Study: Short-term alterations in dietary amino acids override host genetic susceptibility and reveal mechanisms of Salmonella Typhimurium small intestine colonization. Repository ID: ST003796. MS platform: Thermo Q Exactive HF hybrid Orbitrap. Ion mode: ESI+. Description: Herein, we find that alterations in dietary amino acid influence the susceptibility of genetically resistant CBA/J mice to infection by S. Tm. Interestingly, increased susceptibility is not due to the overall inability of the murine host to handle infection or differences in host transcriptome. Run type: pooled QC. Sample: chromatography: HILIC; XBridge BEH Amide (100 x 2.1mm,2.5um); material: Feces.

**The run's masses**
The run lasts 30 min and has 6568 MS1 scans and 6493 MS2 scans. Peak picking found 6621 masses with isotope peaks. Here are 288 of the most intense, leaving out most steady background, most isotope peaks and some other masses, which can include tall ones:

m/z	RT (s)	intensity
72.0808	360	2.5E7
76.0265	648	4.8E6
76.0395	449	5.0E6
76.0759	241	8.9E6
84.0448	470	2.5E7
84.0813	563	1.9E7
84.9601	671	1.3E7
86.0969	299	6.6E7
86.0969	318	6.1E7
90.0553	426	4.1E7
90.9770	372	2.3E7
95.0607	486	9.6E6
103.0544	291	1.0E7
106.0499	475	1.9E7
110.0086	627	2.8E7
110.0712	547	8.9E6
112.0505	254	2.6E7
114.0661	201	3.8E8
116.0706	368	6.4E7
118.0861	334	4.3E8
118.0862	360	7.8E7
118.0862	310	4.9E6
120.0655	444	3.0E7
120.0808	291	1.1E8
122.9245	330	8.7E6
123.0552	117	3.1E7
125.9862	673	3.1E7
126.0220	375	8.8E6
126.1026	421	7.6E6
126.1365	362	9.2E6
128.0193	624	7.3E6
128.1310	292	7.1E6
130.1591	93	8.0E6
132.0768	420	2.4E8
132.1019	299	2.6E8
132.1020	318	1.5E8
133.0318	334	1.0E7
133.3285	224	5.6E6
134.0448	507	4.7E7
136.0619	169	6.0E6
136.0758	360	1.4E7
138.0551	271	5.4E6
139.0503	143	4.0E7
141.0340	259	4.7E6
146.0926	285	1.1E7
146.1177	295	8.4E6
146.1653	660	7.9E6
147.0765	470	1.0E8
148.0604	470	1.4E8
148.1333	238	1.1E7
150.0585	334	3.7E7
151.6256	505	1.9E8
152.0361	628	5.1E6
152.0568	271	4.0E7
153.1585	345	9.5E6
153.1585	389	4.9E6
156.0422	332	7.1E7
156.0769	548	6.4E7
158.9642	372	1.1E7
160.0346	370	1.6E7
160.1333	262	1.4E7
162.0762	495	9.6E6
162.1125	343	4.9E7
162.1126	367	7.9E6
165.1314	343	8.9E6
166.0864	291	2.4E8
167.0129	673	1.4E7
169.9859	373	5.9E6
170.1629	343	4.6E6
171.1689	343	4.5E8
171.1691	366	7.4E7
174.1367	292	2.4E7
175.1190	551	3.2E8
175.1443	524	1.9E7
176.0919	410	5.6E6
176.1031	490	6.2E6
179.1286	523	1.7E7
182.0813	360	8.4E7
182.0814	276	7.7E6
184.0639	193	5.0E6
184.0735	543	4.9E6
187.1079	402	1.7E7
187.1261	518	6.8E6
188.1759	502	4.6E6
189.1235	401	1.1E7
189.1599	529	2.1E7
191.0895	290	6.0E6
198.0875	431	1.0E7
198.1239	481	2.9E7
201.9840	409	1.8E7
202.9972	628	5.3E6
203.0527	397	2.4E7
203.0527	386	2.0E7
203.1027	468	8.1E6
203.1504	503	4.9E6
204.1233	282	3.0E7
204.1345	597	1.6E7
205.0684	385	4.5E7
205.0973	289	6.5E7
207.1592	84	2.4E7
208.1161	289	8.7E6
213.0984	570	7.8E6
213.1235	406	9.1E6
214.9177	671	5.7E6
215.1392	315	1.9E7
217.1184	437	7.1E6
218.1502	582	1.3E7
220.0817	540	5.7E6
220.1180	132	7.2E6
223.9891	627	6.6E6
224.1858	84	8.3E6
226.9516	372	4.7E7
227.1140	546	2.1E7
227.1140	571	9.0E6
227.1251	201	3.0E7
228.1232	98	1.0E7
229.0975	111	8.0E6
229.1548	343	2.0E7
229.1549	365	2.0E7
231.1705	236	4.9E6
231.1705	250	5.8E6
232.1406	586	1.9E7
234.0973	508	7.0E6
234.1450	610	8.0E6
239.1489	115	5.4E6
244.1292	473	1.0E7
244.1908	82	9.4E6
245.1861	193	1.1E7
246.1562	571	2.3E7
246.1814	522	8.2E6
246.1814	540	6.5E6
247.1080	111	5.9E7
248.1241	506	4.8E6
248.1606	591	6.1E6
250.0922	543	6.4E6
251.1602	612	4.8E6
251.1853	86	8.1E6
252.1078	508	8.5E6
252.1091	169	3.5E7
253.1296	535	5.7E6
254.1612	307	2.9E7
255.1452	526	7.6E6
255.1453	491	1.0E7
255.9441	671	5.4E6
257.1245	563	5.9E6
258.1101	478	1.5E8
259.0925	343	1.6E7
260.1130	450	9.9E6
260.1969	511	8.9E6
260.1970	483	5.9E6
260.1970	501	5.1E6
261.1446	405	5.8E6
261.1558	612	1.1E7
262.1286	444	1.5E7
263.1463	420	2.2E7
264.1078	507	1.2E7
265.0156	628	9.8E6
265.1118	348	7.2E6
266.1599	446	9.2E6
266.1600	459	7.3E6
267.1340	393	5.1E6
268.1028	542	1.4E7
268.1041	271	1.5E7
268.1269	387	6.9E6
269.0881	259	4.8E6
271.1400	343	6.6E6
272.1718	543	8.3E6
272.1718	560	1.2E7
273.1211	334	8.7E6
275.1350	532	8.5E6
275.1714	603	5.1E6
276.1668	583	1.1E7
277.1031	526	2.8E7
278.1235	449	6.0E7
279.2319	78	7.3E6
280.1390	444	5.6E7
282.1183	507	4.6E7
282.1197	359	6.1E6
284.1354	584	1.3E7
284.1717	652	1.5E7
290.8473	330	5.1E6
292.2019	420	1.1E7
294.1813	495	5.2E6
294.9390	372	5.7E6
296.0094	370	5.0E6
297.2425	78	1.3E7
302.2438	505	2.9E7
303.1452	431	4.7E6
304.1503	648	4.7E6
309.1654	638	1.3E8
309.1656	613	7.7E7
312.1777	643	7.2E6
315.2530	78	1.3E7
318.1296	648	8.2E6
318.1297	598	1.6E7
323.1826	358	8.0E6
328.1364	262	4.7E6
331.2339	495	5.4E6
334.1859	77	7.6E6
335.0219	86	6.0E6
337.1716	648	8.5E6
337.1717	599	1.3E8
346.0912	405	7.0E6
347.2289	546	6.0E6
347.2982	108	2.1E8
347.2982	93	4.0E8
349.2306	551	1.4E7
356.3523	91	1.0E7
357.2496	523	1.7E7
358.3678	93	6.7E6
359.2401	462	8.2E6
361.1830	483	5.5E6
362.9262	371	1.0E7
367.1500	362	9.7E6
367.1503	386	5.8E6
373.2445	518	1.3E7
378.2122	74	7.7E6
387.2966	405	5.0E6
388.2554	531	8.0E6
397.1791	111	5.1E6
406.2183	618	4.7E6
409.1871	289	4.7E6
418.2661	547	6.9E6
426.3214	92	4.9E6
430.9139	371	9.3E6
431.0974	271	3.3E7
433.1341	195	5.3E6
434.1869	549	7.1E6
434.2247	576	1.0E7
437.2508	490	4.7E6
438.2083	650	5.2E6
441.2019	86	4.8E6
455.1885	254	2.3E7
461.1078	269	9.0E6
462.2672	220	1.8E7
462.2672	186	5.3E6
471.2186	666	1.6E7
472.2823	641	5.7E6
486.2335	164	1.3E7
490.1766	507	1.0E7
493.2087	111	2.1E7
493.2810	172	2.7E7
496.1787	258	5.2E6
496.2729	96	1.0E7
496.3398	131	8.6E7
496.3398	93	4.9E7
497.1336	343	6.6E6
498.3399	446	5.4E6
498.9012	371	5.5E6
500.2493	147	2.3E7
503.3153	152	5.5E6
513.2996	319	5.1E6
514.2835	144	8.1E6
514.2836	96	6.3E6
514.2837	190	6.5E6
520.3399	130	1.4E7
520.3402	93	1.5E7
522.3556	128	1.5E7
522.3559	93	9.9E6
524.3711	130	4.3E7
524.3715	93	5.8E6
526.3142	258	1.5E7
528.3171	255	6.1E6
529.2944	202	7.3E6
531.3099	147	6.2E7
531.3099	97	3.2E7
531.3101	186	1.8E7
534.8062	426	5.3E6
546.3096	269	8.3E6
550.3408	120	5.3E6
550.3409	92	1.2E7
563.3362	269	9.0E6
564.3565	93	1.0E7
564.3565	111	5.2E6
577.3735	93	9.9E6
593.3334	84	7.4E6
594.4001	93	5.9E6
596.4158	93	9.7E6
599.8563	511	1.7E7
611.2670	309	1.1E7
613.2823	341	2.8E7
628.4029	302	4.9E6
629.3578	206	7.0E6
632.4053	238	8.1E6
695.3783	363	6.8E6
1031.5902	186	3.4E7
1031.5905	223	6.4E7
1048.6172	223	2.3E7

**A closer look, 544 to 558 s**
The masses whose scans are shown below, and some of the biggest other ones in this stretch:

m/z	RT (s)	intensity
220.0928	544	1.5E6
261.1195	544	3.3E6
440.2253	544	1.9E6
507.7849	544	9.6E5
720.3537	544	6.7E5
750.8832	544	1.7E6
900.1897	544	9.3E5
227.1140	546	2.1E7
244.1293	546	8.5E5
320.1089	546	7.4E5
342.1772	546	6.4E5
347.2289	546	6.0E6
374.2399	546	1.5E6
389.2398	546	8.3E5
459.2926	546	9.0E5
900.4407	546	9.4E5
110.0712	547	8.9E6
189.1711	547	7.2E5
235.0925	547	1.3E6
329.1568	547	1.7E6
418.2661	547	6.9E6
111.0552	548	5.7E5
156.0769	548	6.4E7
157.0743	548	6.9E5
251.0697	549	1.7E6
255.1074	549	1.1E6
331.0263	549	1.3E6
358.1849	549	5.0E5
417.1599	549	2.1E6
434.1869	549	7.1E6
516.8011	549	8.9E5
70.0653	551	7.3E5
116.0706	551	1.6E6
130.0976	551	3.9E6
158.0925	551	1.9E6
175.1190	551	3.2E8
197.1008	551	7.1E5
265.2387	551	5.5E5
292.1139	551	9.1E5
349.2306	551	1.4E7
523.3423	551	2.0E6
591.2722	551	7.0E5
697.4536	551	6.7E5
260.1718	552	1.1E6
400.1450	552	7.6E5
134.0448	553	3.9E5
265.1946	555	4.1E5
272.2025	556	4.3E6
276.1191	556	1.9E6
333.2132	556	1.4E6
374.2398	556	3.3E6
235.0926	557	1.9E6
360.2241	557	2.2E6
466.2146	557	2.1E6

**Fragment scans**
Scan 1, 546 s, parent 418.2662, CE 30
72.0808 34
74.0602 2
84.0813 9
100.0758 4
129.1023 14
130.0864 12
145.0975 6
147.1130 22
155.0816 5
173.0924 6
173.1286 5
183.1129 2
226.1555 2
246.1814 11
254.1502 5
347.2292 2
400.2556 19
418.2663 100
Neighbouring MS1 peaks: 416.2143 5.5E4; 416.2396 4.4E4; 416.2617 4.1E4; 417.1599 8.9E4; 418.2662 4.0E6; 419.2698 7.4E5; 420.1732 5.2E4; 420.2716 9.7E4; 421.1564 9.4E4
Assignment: C18H36N5O6+; most likely C18H35N5O6 as [M+H]+. No structure assigned. Likely class: Polypeptides.
Annotated peaks:
- 72.0808: C4H10N+
- 74.0602: C3H8NO+
- 84.0813: C5H10N+
- 100.0758: C5H10NO+
- 129.1023: C6H13N2O+
- 130.0864: C6H12NO2+
- 145.0975: C6H13N2O2+
- 147.1130: C6H15N2O2+
- 155.0816: C7H11N2O2+
- 173.0924: C7H13N2O3+
- 173.1286: C8H17N2O2+
- 183.1129: C9H15N2O2+
- 226.1555: C11H20N3O2+ (loss of C7H16N2O4)
- 246.1814: C11H24N3O3+ (loss of C7H12N2O3)
- 254.1502: C12H20N3O3+ (loss of C6H16N2O3)
- 347.2292: C15H31N4O5+ (loss of C3H5NO)
- 400.2556: C18H34N5O5+ (loss of H2O)
- 418.2663: C18H36N5O6+ precursor
Candidates for C18H35N5O6 [M+H]+, with the chance of each:
- CC(N)C(=O)NC(C(=O)NC(C(=O)NC(CCCCN)C(=O)O)C(C)C)C(C)O (in silico) (19%)
- other (81%)

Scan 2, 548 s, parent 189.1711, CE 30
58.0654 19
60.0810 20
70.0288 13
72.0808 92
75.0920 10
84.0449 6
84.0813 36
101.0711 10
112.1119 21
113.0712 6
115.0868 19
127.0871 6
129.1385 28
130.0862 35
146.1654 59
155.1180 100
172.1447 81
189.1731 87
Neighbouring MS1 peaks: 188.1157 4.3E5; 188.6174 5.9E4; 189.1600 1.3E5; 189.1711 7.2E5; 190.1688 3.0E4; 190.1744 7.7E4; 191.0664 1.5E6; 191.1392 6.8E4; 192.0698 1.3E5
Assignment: Losses from the precursor: NH3 to 172.1447, HNCO to 146.1654. Candidate ion formulas, none certain: C8H21N4O+ 0.96. The first would be C8H20N4O as [M+H]+. If C8H21N4O+: assigned product ions: 172.1447 C8H18N3O+, 146.1654 C7H20N3+, 129.1385 C7H17N2+, 115.0868 C5H11N2O+, 112.1119 C7H14N+, 101.0711 C4H9N2O+, 84.0813 C5H10N+, 84.0449 C4H6NO+, 75.0920 C3H11N2+, 72.0808 C4H10N+, 70.0288 C3H4NO+, 60.0810 C3H10N+, 58.0654 C3H8N+. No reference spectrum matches. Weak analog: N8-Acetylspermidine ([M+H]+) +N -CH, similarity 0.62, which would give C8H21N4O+.

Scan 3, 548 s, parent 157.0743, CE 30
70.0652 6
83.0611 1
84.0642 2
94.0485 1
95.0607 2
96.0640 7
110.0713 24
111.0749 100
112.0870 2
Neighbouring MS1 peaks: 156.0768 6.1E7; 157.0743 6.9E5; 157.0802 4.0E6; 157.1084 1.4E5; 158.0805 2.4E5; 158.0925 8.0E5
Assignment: Formula: undetermined. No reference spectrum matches. The spectrum may be mixed.

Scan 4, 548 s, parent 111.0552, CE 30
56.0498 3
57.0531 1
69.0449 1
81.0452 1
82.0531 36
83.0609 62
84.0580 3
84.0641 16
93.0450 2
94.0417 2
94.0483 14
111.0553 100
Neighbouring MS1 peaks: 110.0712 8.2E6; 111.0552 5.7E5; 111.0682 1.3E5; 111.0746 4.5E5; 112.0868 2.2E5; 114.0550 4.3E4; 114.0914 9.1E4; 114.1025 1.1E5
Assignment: [M+H]+ of C5H6N2O; best candidate, uncertain: Imidazole-4-acetaldehyde, O=CCc1c[nH]cn1. Likely class: Azoles. The spectrum may be mixed.
Annotated peaks:
- 56.0498: C3H6N+ (loss of C2HNO)
- 83.0609: C4H7N2+ (loss of CO)
- 111.0553: C5H7N2O+ precursor
Candidates for C5H6N2O [M+H]+, with the chance of each:
- Imidazole-4-acetaldehyde, O=CCc1c[nH]cn1 (50%)
- other (50%)

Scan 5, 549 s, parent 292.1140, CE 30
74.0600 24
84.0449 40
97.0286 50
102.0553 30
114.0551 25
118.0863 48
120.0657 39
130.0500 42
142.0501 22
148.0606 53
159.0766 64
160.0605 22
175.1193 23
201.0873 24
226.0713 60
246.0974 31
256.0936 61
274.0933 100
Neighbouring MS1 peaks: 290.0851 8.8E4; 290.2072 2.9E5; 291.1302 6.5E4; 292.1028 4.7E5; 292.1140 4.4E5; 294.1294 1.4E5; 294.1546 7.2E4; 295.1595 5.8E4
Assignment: C10H18N3O7+; most likely C10H17N3O7 as [M+H]+. No structure assigned. The spectrum may be mixed.
Annotated peaks:
- 74.0600: C3H8NO+
- 84.0449: C4H6NO+
- 97.0286: C5H5O2+ (loss of C5H13N3O5)
- 102.0553: C4H8NO2+ (loss of C6H10N2O5)
- 114.0551: C5H8NO2+ (loss of C5H10N2O5)
- 118.0863: C5H12NO2+ (loss of C5H6N2O5)
- 120.0657: C4H10NO3+ (loss of C6H8N2O4)
- 130.0500: C5H8NO3+ (loss of C5H10N2O4)
- 142.0501: C6H8NO3+ (loss of C4H10N2O4)
- 148.0606: C5H10NO4+ (loss of C5H8N2O3)
- 159.0766: C6H11N2O3+ (loss of C4H7NO4)
- 160.0605: C6H10NO4+ (loss of C4H8N2O3)
- 201.0873: C8H13N2O4+ (loss of C2H5NO3)
- 256.0936: C10H14N3O5+ (loss of 2 H2O)

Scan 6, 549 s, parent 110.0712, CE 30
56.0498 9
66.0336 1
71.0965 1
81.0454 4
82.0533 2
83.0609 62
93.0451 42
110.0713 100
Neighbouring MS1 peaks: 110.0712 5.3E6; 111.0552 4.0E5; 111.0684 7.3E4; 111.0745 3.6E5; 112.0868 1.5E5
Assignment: Ion formula C5H8N3+; adduct and structure open. May be an in-source fragment.
Annotated peaks:
- 56.0498: C3H6N+ (loss of C2H2N2)
- 81.0454: C4H5N2+ (loss of CH3N)
- 83.0609: C4H7N2+ (loss of HCN)
- 93.0451: C5H5N2+ (loss of NH3)
- 110.0713: C5H8N3+ precursor

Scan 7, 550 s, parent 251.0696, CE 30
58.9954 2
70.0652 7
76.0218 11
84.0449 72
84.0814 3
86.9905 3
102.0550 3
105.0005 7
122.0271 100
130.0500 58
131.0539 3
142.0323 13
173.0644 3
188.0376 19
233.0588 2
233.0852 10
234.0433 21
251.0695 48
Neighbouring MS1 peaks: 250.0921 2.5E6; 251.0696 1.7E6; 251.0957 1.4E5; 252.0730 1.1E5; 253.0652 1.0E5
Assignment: gamma-Glutamylcysteine, C8H14N2O5S, [M+H]+, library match (level 2). SMILES NC(CCC(=O)NC(CS)C(=O)O)C(=O)O.
Annotated peaks:
- 76.0218: C2H6NS+ (loss of C6H9NO5)
- 84.0449: C4H6NO+ (loss of C4H9NO4S)
- 86.9905: C3H3OS+ (loss of C5H12N2O4)
- 102.0550: C4H8NO2+ (*CCC(N)C(=O)O)
- 105.0005: C3H5O2S+ (loss of C5H10N2O3)
- 122.0271: C3H8NO2S+ (loss of C5H7NO3)
- 130.0500: C5H8NO3+ (*C(=O)CCC(N)C(=O)O)
- 142.0323: C6H8NOS+ (loss of C2H7NO4)
- 188.0376: C7H10NO3S+ (loss of CH5NO2)
- 234.0433: C8H12NO5S+ (loss of NH3)
- 251.0695: C8H15N2O5S+ precursor

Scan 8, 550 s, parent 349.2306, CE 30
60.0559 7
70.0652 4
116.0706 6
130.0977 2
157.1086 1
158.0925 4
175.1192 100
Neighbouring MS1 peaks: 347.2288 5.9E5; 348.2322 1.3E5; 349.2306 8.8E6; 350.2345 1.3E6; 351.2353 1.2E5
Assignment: Ion formula C12H29N8O4+; adduct and structure open. Likely class: Carboxylic acids and derivatives.
Annotated peaks:
- 70.0652: C4H8N+
- 116.0706: C5H10NO2+
- 175.1192: C6H15N4O2+ (loss of C6H14N4O2)

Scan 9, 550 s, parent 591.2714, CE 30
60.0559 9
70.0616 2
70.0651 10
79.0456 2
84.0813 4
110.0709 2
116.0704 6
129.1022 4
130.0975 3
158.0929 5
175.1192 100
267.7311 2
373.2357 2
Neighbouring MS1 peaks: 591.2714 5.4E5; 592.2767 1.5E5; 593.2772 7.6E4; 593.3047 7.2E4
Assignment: Low-mass fragments fit 158.0929 C6H12N3O2+, 116.0704 C5H10NO2+, 70.0651 C4H8N+. Candidate ion formulas, none certain: C34H35N6O4+ 0.16. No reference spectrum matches.

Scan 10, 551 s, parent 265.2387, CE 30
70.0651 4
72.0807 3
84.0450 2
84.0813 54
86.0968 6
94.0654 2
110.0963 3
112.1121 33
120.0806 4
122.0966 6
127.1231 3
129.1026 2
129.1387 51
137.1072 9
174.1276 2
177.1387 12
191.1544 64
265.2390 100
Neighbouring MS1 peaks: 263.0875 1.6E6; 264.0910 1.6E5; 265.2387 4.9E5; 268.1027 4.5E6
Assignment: C15H29N4+; most likely C15H28N4 as [M+H]+. No structure assigned.
Annotated peaks:
- 70.0651: C4H8N+ (loss of C11H21N3)
- 72.0807: C4H10N+ (loss of C11H19N3)
- 84.0813: C5H10N+ (loss of C10H19N3)
- 86.0968: C5H12N+ (loss of C10H17N3)
- 110.0963: C7H12N+ (loss of C8H17N3)
- 112.1121: C7H14N+ (loss of C8H15N3)
- 120.0806: C8H10N+ (loss of C7H19N3)
- 122.0966: C8H12N+ (loss of C7H17N3)
- 127.1231: C7H15N2+ (loss of C8H14N2)
- 129.1387: C7H17N2+ (loss of C8H12N2)
- 137.1072: C8H13N2+ (loss of C7H16N2)
- 177.1387: C11H17N2+ (loss of C4H12N2)
- 191.1544: C12H19N2+ (loss of C3H10N2)
- 265.2390: C15H29N4+ precursor
Candidates for C15H28N4 [M+H]+, with the chance of each:
- NCCCNCCCCNCCCc1cccnc1 (in silico) (17%)
- other (83%)

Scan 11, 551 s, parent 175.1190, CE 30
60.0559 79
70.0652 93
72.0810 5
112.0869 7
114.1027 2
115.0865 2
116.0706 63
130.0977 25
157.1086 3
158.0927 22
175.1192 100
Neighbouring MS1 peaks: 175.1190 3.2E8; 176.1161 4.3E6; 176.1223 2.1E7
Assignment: Level 2: Arginine | C6H14N4O2 | [M+H]+ | OC(=O)C(N)CCCNC(=N)N.
Annotated peaks:
- 70.0652: C4H8N+ (loss of C2H7N3O2)
- 72.0810: C4H10N+ (loss of C2H5N3O2)
- 112.0869: C5H10N3+ (loss of CH5NO2)
- 114.1027: C5H12N3+ (loss of CH3NO2)
- 115.0865: C5H11N2O+ (loss of CH4N2O)
- 116.0706: C5H10NO2+ (*CCCC(N)C(=O)O)
- 130.0977: C5H12N3O+ (loss of CH3NO)
- 157.1086: C6H13N4O+ (loss of H2O)
- 158.0927: C6H12N3O2+ (loss of NH3)
- 175.1192: C6H15N4O2+ precursor

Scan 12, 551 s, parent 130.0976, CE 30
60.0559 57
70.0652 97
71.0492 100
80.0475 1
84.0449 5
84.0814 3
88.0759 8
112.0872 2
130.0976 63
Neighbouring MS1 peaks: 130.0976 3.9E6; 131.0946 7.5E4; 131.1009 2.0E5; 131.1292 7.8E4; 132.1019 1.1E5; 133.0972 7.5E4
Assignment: Elutes with scan 11, which has this ion among its fragments, so it may be a piece formed before the scan. Without that clue: Ion formula C5H12N3O+; adduct and structure open. May be an in-source fragment.
Annotated peaks:
- 70.0652: C4H8N+ (loss of CH4N2O)
- 71.0492: C4H7O+ (loss of CH5N3)
- 84.0449: C4H6NO+ (loss of CH6N2)
- 88.0759: C4H10NO+ (loss of CH2N2)
- 130.0976: C5H12N3O+ precursor

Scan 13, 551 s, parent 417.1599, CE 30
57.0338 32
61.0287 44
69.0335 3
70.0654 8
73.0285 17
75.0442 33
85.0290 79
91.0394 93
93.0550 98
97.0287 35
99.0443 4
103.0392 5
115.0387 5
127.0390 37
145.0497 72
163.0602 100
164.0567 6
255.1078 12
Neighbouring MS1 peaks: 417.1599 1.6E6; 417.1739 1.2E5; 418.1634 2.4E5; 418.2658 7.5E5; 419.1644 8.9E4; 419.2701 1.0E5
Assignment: C15H29O13+; most likely C15H28O13 as [M+H]+. No structure assigned. Likely class: Glycerolipids.
Annotated peaks:
- 57.0338: C3H5O+
- 61.0287: C2H5O2+
- 73.0285: C3H5O2+
- 75.0442: C3H7O2+
- 85.0290: C4H5O2+
- 91.0394: C3H7O3+
- 93.0550: C3H9O3+
- 97.0287: C5H5O2+
- 103.0392: C4H7O3+
- 115.0387: C5H7O3+
- 127.0390: C6H7O3+
- 145.0497: C6H9O4+
- 163.0602: C6H11O5+
- 255.1078: C9H19O8+ (loss of C6H10O5)

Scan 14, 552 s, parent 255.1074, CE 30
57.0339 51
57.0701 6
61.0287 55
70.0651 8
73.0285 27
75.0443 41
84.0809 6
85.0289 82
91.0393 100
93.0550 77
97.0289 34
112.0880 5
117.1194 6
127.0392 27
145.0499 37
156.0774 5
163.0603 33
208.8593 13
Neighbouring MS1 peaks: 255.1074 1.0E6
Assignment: Appears at about the same time as scan 13, whose fragments include this mass, so it may be a piece formed before the scan. From this scan alone: Ion formula C9H19O8+; adduct and structure open. Likely class: Glycerolipids.
Annotated peaks:
- 57.0339: C3H5O+ (loss of C6H14O7)
- 57.0701: C4H9+ (loss of C5H10O8)
- 61.0287: C2H5O2+ (loss of C7H14O6)
- 73.0285: C3H5O2+ (loss of C6H14O6)
- 75.0443: C3H7O2+ (loss of C6H12O6)
- 85.0289: C4H5O2+
- 91.0393: C3H7O3+ (loss of C6H12O5)
- 93.0550: C3H9O3+ (loss of C6H10O5)
- 97.0289: C5H5O2+
- 127.0392: C6H7O3+
- 145.0499: C6H9O4+
- 163.0603: C6H11O5+ (loss of C3H8O3)

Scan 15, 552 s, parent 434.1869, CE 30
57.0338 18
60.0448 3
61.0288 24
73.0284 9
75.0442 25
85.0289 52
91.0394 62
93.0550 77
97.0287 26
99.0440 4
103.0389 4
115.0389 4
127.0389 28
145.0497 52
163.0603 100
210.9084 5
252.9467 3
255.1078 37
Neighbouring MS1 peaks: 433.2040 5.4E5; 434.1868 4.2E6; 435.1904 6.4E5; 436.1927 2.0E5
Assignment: Elutes with scan 13, and the two masses fit one molecule, C15H28O13, as [M+H]+ there and [M+NH4]+ here. The ion is then C15H32NO13+.
Annotated peaks:
- 57.0338: C3H5O+
- 61.0288: C2H5O2+
- 73.0284: C3H5O2+
- 75.0442: C3H7O2+
- 85.0289: C4H5O2+
- 91.0394: C3H7O3+
- 93.0550: C3H9O3+
- 97.0287: C5H5O2+
- 127.0389: C6H7O3+
- 145.0497: C6H9O4+
- 163.0603: C6H11O5+
- 255.1078: C9H19O8+ (loss of C6H13NO5)
Candidates for C15H28O13 [M+NH4]+, with the chance of each:
- OCC(O)COC1OC(COC2OC(CO)C(O)C(O)C2O)C(O)C(O)C1O (9%)
- OCC1OC(OCC(O)COC2OC(CO)C(O)C(O)C2O)C(O)C(O)C1O (5%)
- 2-(D-glucopyranosyloxy)-3-hydroxypropyl D-galactopyranoside, OCC(COC1OC(CO)C(O)C(O)C1O)OC1OC(CO)C(O)C(O)C1O (4%)
- other (82%)

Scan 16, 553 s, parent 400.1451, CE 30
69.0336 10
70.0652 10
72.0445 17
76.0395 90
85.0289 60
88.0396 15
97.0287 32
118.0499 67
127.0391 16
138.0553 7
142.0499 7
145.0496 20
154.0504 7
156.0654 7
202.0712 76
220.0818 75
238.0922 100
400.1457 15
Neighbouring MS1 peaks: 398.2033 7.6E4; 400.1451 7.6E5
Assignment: C14H26NO12+; most likely C14H25NO12 as [M+H]+. No structure assigned.
Annotated peaks:
- 69.0336: C4H5O+
- 70.0652: C4H8N+
- 72.0445: C3H6NO+
- 76.0395: C2H6NO2+
- 85.0289: C4H5O2+
- 88.0396: C3H6NO2+
- 97.0287: C5H5O2+
- 118.0499: C4H8NO3+
- 127.0391: C6H7O3+
- 138.0553: C7H8NO2+
- 142.0499: C6H8NO3+
- 145.0496: C6H9O4+
- 154.0504: C7H8NO3+
- 156.0654: C7H10NO3+
- 202.0712: C8H12NO5+ (loss of C6H14O7)
- 220.0818: C8H14NO6+ (loss of C6H12O6)
- 238.0922: C8H16NO7+ (loss of C6H10O5)
- 400.1457: C14H26NO12+ precursor

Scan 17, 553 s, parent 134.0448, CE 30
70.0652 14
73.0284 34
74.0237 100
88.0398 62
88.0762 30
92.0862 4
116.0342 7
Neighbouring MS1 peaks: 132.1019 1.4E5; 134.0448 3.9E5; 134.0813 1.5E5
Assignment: Ion formula C4H8NO4+; adduct and structure open.
Annotated peaks:
- 73.0284: C3H5O2+ (loss of CH3NO2)
- 74.0237: C2H4NO2+ (loss of C2H4O2)
- 88.0398: C3H6NO2+ (loss of CH2O2)
- 116.0342: C4H6NO3+ (loss of H2O)

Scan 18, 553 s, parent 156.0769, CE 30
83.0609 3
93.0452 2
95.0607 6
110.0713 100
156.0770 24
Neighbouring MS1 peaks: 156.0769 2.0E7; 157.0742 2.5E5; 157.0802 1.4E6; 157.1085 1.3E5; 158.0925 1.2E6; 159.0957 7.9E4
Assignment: [M+H]+ of C6H9N3O2: histidine, NC(Cc1c[nH]cn1)C(=O)O.
Annotated peaks:
- 95.0607: C5H7N2+ (loss of CH3NO2)
- 110.0713: C5H8N3+ histidine immonium
- 156.0770: C6H10N3O2+ precursor
Candidates for C6H9N3O2 [M+H]+, with the chance of each:
- histidine, NC(Cc1c[nH]cn1)C(=O)O (91%)
- other (9%)

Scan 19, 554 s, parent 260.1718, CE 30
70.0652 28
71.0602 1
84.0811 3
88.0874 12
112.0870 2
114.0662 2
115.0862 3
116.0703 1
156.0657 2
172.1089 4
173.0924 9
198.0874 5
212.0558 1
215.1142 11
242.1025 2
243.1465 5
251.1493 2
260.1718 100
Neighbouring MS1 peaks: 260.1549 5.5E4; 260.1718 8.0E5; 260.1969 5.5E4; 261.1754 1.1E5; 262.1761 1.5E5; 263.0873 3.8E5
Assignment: C10H22N5O3+; most likely C10H21N5O3 as [M+H]+. No structure assigned.
Annotated peaks:
- 70.0652: C4H8N+ (loss of C6H14N4O3)
- 71.0602: C3H7N2+ (loss of C7H15N3O3)
- 84.0811: C5H10N+ (loss of C5H12N4O3)
- 88.0874: C3H10N3+ (loss of C7H12N2O3)
- 112.0870: C5H10N3+ (loss of C5H12N2O3)
- 114.0662: C4H8N3O+ (loss of C6H14N2O2)
- 115.0862: C5H11N2O+ (loss of C5H11N3O2)
- 156.0657: C7H10NO3+ (loss of C3H12N4)
- 172.1089: C7H14N3O2+ (loss of C3H8N2O)
- 173.0924: C7H13N2O3+ (loss of C3H9N3)
- 215.1142: C8H15N4O3+ (loss of C2H7N)
- 260.1718: C10H22N5O3+ precursor
Candidates for C10H21N5O3 [M+H]+, with the chance of each:
- CN(C)C(=N)NCCCC(N)C(=O)NCC(=O)O (in silico) (22%)
- other (78%)

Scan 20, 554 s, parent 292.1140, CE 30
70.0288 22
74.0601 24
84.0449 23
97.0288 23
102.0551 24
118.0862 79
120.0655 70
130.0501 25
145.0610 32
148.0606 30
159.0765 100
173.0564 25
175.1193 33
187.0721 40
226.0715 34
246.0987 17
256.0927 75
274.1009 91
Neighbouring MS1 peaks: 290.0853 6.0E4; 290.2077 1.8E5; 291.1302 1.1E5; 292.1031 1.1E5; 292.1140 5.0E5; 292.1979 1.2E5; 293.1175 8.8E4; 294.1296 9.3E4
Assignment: C10H18N3O7+; most likely C10H17N3O7 as [M+H]+. No structure assigned.
Annotated peaks:
- 70.0288: C3H4NO+
- 74.0601: C3H8NO+
- 84.0449: C4H6NO+
- 97.0288: C5H5O2+ (loss of C5H13N3O5)
- 102.0551: C4H8NO2+ (loss of C6H10N2O5)
- 118.0862: C5H12NO2+ (loss of C5H6N2O5)
- 120.0655: C4H10NO3+ (loss of C6H8N2O4)
- 130.0501: C5H8NO3+ (loss of C5H10N2O4)
- 145.0610: C5H9N2O3+ (loss of C5H9NO4)
- 148.0606: C5H10NO4+ (loss of C5H8N2O3)
- 159.0765: C6H11N2O3+ (loss of C4H7NO4)
- 173.0564: C6H9N2O4+ (loss of C4H9NO3)
- 187.0721: C7H11N2O4+ (loss of C3H7NO3)
- 256.0927: C10H14N3O5+ (loss of 2 H2O)

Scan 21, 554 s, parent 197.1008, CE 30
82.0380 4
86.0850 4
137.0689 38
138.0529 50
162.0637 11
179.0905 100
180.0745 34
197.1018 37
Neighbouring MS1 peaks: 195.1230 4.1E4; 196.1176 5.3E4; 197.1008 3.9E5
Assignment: Appears at about the same time as scan 11, and together they fit one molecule, C6H14N4O2, as [M+H]+ there and [M+Na]+ here. Level 2: Arginine | C6H14N4O2 | [M+Na]+ | N=C(N)NCCCC(N)C(=O)O. Compound class: Organic acids and derivatives / Carboxylic acids and derivatives.
Annotated peaks:
- 137.0689: C5H10N2NaO+ (loss of CH4N2O)
- 138.0529: C5H9NNaO2+ (loss of CH5N3)
- 179.0905: C6H12N4NaO+ (loss of H2O)
- 180.0745: C6H11N3NaO2+ (loss of NH3)
- 197.1018: C6H14N4NaO2+ precursor

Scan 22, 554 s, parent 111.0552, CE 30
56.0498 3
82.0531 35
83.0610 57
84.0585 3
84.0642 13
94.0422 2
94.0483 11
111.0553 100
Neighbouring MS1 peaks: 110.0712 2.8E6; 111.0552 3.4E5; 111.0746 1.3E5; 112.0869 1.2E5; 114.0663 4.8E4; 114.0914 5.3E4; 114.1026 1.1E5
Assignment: C5H7N2O+; most likely C5H6N2O as [M+H]+. No structure assigned. Likely class: Azoles.
Annotated peaks:
- 56.0498: C3H6N+ (loss of C2HNO)
- 83.0610: C4H7N2+ (loss of CO)
- 111.0553: C5H7N2O+ precursor
Candidates for C5H6N2O [M+H]+, with the chance of each:
- Imidazole-4-acetaldehyde, O=CCc1c[nH]cn1 (63%)
- other (37%)

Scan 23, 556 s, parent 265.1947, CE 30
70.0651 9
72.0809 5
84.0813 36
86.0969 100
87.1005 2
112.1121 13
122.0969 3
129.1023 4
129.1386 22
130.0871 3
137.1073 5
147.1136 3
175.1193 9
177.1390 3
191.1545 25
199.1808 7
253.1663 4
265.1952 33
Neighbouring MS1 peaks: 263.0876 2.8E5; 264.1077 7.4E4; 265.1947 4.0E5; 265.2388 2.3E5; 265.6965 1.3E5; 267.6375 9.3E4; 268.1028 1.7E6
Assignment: Low-mass fragments fit 129.1386 C7H17N2+, 86.0969 C5H12N+, 72.0809 C4H10N+. Candidate ion formulas, none certain: C12H29N2O2S+ 0.09. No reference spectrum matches.

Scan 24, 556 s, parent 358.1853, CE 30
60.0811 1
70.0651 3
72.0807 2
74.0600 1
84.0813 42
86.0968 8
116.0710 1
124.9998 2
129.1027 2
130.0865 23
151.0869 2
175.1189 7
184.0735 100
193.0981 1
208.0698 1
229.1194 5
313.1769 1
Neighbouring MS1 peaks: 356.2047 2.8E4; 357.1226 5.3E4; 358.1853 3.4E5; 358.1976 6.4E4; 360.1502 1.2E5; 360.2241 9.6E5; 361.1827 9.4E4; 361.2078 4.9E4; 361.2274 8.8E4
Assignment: Low-mass fragments fit 130.0865 C6H12NO2+, 86.0968 C5H12N+, 84.0813 C5H10N+. Candidate ion formulas, none certain: C17H28NO7+ 0.29. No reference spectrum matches.

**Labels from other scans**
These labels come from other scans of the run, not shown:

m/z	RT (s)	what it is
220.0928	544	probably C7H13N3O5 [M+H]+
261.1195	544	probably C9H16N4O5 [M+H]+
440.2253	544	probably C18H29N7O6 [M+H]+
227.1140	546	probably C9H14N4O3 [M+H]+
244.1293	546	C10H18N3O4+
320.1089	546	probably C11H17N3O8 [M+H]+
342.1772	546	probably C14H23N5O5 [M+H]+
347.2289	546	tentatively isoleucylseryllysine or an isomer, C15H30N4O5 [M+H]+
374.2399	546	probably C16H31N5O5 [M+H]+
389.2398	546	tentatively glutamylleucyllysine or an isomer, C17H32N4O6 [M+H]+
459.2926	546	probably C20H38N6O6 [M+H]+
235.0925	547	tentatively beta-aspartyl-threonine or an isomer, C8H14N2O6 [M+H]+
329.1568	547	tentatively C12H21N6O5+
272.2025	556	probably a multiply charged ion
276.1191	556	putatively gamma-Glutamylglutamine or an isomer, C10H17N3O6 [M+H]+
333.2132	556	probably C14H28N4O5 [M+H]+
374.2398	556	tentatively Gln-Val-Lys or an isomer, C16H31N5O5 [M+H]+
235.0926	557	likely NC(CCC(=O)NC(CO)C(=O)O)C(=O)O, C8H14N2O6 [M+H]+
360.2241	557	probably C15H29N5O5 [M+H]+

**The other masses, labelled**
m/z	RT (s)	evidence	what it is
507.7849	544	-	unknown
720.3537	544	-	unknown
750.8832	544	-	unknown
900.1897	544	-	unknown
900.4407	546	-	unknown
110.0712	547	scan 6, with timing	C5H8N3+, probably an in-source fragment of the molecule that gives 156.0769 (histidine)
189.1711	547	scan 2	unknown
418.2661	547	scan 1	probably C18H35N5O6 [M+H]+
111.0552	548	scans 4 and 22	tentatively Imidazole-4-acetaldehyde, C5H6N2O [M+H]+ (the spectrum may be mixed)
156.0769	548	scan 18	histidine, C6H9N3O2 [M+H]+
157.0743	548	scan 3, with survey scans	probably an isotope peak of 156.0769
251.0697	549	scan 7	putatively gamma-Glutamylcysteine, C8H14N2O5S [M+H]+
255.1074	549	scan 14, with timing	C9H19O8+, probably an in-source fragment of the molecule that gives 434.1869 (C15H28O13)
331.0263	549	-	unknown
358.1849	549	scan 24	unknown
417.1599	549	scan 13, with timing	probably [M+H]+ of the molecule that gives 434.1869 (C15H28O13)
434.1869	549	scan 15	probably C15H28O13 [M+NH4]+
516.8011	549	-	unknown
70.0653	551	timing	probably an in-source fragment of the molecule that gives 175.1190 (putatively Arginine)
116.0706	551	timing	probably an in-source fragment of the molecule that gives 175.1190 (putatively Arginine)
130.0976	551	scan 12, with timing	C5H12N3O+, probably an in-source fragment of the molecule that gives 175.1190 (putatively Arginine)
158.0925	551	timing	probably [M+H-NH3]+ of the molecule that gives 175.1190 (putatively Arginine)
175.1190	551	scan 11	putatively Arginine, C6H14N4O2 [M+H]+
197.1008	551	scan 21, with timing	probably [M+Na]+ of the molecule that gives 175.1190 (putatively Arginine)
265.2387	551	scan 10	probably C15H28N4 [M+H]+
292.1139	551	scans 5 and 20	probably C10H17N3O7 [M+H]+ (the spectrum may be mixed)
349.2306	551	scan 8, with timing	probably [2M+H]+ of the molecule that gives 175.1190 (putatively Arginine)
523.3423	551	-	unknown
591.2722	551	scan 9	unknown
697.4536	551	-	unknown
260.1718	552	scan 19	probably C10H21N5O3 [M+H]+
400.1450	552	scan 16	probably C14H25NO12 [M+H]+
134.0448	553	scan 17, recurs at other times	C4H8NO4+ (perhaps background, or a peak's tail)
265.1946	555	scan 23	unknown
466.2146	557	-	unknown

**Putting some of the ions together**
- At 548 s, 2 masses probably come from one molecule, histidine (C6H9N3O2): 156.0769 [M+H]+ and 110.0712 fragment.
- At 549 s, 3 masses probably come from one molecule, C15H28O13: 434.1869 [M+NH4]+, 417.1599 [M+H]+ and 255.1074 fragment.
- At 551 s, 7 masses probably come from one molecule, putatively Arginine (C6H14N4O2): 175.1190 [M+H]+, 197.1008 [M+Na]+, 349.2306 [2M+H]+, 158.0925 [M+H-NH3]+, 70.0653 fragment, 116.0706 fragment and 130.0976 fragment.